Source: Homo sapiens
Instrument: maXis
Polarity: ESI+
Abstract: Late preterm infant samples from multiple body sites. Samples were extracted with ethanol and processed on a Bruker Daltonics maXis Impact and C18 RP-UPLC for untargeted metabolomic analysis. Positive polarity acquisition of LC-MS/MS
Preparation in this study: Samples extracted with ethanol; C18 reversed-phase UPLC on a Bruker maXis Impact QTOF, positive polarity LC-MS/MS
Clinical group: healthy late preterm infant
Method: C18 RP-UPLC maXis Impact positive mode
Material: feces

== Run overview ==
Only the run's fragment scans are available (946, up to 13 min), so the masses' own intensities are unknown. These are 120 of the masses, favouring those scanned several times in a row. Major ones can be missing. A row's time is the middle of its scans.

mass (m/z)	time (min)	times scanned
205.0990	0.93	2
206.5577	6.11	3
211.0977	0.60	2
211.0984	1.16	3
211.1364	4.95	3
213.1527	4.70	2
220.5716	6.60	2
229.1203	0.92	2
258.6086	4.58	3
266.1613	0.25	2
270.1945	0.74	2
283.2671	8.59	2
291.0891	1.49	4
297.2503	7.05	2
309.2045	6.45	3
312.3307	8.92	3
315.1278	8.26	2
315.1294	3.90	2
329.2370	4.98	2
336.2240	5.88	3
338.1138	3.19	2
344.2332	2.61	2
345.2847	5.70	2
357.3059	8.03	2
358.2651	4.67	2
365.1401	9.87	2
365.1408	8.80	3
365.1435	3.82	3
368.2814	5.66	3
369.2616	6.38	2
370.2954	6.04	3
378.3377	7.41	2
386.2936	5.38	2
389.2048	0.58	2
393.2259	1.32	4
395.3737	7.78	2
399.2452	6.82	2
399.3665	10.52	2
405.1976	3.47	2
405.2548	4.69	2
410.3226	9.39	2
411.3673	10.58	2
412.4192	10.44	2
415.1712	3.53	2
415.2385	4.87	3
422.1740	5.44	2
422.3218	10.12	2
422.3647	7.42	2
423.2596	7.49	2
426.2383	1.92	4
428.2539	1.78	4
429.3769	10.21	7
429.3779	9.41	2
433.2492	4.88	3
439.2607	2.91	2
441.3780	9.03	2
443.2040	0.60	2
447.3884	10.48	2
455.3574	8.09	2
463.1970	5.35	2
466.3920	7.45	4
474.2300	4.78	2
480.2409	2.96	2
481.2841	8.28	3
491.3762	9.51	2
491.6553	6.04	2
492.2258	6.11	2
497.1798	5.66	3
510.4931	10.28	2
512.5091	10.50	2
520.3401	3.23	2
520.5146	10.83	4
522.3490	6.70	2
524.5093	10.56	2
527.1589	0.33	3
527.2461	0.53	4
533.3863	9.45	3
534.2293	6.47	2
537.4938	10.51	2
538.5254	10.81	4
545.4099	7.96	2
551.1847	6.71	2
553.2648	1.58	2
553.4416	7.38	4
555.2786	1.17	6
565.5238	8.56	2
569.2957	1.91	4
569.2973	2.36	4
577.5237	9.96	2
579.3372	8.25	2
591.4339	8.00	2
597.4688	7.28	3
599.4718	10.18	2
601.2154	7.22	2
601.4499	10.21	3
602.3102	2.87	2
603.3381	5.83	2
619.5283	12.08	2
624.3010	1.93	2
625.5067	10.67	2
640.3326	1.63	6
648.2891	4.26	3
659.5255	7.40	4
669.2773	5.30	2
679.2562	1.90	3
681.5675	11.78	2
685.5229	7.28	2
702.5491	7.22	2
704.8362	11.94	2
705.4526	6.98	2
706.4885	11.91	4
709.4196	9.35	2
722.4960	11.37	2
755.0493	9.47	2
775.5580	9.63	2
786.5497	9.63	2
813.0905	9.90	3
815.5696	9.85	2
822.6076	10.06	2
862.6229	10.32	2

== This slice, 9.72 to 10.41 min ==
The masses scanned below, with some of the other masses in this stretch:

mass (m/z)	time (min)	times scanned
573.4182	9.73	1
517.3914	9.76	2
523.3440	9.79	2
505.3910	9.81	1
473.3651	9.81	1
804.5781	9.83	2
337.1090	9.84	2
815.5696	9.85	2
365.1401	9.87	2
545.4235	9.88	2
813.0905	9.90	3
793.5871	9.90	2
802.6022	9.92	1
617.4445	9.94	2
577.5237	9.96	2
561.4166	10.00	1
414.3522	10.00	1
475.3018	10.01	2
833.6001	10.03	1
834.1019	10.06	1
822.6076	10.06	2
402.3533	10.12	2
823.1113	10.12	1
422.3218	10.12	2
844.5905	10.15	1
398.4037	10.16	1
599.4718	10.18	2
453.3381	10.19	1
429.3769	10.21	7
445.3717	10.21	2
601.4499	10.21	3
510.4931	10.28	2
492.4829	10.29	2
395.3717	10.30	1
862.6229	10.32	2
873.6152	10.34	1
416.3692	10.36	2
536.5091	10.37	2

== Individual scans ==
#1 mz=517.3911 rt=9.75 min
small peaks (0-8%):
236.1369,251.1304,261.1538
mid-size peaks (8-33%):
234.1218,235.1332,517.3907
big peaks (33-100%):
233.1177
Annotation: Likely formula C30H54O5 ([M+Na]+, ion C30H54NaO5+). A better scan would help confirm this. (p = 0.81).
Annotated peaks: 251.1304 = C14H19O4+; 517.3907 = precursor

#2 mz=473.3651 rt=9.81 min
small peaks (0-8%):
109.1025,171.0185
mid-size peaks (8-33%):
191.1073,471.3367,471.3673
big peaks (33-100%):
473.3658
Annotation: Tentative composition C30H49O4+. A better scan would help confirm this.

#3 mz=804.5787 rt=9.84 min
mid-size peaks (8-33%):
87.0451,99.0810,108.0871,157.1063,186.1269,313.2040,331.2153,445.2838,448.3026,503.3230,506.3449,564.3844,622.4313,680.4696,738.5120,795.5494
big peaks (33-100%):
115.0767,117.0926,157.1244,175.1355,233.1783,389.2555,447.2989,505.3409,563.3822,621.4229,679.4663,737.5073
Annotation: Small ions: 157.1244 C9H17O2+, 87.0451 C4H7O2+.

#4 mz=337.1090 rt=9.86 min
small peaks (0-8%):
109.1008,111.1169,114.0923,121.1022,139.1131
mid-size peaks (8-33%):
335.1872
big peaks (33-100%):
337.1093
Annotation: Tentative composition C18H18NaO5+. A better scan would help confirm this.

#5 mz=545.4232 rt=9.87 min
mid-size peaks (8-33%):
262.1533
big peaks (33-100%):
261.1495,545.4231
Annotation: Likely formula C32H58O5 ([M+Na]+, ion C32H58NaO5+). (p = 0.88).
Structure candidates for C32H58O5 [M+Na]+, most likely first: CCCCCCCCCCCCCCCCCC(=O)OC1CCC(C)C23OC(C)C(CC(O)C12C)C3O (in silico) (0.04); CCCCCCCCCCCCCCCCCC(=O)OC1CCC(O)C2CC(=O)OC(C)CCCCC12 (in silico) (0.03); CCCCCCCCCCCCCCCCCOC1OC2OC3(C)CCC4C(C)CCC(C1C)C24OO3 (in silico) (0.03); none of these (0.90)

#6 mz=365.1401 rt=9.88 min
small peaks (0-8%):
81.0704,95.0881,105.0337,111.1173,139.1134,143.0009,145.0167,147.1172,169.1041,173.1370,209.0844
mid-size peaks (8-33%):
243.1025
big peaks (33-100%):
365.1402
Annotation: Tentative composition C20H22NaO5+. A better scan would help confirm this. (p = 0.85).
Annotated peaks: 81.0704 = C6H9+; 105.0337 = C7H5O+; 111.1173 = C8H15+; 139.1134 = C9H15O+; 147.1172 = C11H15+; 365.1402 = precursor

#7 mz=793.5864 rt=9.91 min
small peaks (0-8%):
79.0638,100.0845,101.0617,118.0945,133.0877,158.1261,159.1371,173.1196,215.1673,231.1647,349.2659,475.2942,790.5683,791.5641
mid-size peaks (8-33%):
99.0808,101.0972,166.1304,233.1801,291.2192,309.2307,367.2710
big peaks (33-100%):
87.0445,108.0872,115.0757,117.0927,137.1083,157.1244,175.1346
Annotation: Small ions: 157.1244 C9H17O2+, 137.1083 C8H13N2+, 101.0617 C5H9O2+, 87.0445 C4H7O2+.

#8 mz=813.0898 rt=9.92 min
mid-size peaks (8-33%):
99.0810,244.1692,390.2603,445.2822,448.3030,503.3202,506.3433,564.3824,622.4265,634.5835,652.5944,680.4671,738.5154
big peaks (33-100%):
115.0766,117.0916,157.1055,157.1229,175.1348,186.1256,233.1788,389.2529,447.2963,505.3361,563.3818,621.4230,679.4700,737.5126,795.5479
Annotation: No annotation.

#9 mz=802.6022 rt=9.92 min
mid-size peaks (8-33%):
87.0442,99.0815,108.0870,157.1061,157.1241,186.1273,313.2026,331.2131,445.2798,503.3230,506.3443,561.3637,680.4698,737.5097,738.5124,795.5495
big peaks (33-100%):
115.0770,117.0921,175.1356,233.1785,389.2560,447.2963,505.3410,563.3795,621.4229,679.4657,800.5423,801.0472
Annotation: Small ions: 87.0442 C4H7O2+.

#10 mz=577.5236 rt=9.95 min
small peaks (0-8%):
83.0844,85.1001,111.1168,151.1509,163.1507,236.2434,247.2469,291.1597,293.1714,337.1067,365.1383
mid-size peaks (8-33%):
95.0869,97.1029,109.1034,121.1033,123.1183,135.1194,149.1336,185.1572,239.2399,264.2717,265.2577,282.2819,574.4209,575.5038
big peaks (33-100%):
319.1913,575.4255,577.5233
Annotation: The ion is C37H69O4+. A better scan would help confirm this. Some main peaks are unassigned, so the spectrum may be mixed.

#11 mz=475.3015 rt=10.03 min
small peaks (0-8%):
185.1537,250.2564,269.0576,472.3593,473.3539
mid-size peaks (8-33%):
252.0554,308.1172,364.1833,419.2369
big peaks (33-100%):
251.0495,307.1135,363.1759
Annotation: Likely formula C28H43O4P ([M+H]+, ion C28H44O4P+). (p = 0.88). Likely class: Organic phosphoric acids and derivatives.
Annotated peaks: 307.1135 = C16H20O4P+; 363.1759 = C20H28O4P+; 419.2369 = C24H36O4P+ (C4H8 lost)

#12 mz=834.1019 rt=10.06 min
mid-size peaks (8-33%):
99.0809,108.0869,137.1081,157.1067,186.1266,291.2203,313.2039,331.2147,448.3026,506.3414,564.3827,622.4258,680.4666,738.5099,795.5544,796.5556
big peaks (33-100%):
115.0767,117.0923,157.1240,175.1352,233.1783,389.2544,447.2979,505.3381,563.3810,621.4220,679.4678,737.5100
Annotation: Small ions: 137.1081 C8H13N2+.

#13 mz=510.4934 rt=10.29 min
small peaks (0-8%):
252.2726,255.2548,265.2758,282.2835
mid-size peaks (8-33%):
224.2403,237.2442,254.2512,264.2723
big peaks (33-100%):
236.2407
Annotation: The ion is C32H64NO3+. A better scan would help confirm this. Some main peaks are unassigned, so the spectrum may be mixed.

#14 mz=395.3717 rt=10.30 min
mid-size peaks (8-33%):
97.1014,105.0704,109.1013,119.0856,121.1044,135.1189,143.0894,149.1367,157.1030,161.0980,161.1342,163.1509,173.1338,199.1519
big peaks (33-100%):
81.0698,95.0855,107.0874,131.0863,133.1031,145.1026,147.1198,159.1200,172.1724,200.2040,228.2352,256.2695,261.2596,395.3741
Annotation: Small ions: 135.1189 C10H15+, 107.0874 C8H11+, 97.1014 C7H13+.

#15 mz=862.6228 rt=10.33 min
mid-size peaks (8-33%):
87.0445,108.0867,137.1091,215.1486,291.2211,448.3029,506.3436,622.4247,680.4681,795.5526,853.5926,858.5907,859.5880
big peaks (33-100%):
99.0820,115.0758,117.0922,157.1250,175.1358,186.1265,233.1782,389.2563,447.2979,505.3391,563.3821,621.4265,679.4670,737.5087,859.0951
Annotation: Small ions: 137.1091 C8H13N2+, 87.0445 C4H7O2+.

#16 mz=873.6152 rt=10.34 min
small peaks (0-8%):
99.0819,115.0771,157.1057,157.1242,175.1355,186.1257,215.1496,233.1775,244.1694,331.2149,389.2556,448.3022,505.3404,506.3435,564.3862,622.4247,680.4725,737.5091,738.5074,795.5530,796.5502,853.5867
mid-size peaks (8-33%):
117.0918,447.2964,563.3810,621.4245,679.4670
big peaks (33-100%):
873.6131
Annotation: Small ions: 157.1242 C9H17O2+.

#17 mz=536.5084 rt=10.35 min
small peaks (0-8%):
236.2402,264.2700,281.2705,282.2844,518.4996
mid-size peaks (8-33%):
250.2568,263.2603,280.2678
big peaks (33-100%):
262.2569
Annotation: Tentative composition C34H66NO3+. A better scan would help confirm this. Some main peaks are unassigned, so the spectrum may be mixed.

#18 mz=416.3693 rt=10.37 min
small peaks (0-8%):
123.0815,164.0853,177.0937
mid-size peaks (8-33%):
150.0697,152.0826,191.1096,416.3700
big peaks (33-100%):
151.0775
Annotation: Candidate ion formulas, none certain: C24H50NO4+, score 0.11.

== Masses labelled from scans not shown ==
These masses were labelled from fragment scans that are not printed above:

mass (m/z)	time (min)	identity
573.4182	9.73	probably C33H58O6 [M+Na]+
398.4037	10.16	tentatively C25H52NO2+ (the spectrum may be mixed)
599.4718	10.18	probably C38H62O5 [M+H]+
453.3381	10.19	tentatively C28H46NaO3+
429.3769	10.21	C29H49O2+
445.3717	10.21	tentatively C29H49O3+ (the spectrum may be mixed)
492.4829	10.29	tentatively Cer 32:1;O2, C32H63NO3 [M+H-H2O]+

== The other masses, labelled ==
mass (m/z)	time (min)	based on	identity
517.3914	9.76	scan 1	probably C30H54O5 [M+Na]+
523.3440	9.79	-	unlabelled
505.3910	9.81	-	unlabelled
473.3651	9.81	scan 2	tentatively C30H49O4+
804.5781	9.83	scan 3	unlabelled
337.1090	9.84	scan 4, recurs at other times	tentatively C18H18NaO5+ (perhaps background, or a peak's tail)
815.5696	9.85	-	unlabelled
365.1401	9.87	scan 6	tentatively C20H22NaO5+
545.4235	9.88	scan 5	probably C32H58O5 [M+Na]+
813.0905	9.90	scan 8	unlabelled
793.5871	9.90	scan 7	unlabelled
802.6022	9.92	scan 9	unlabelled
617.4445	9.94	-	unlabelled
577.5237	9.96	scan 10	probably C37H69O4+ (the spectrum may be mixed)
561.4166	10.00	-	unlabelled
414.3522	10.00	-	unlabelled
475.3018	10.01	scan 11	probably C28H43O4P [M+H]+
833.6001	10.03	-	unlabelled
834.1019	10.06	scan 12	unlabelled
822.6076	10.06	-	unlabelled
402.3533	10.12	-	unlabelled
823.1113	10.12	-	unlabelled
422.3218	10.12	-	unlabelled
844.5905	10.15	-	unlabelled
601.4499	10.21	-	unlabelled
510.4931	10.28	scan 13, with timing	probably [M+H]+ of the molecule that gives 492.4829 (tentatively Cer 32:1;O2)
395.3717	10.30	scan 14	unlabelled
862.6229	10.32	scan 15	unlabelled
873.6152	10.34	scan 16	unlabelled
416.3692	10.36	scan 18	unlabelled
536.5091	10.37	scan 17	tentatively C34H66NO3+ (the spectrum may be mixed)

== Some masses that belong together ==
- At 10.29 min, 2 masses probably come from one molecule, tentatively Cer 32:1;O2 (C32H63NO3): 492.4829 [M+H-H2O]+ and 510.4931 [M+H]+.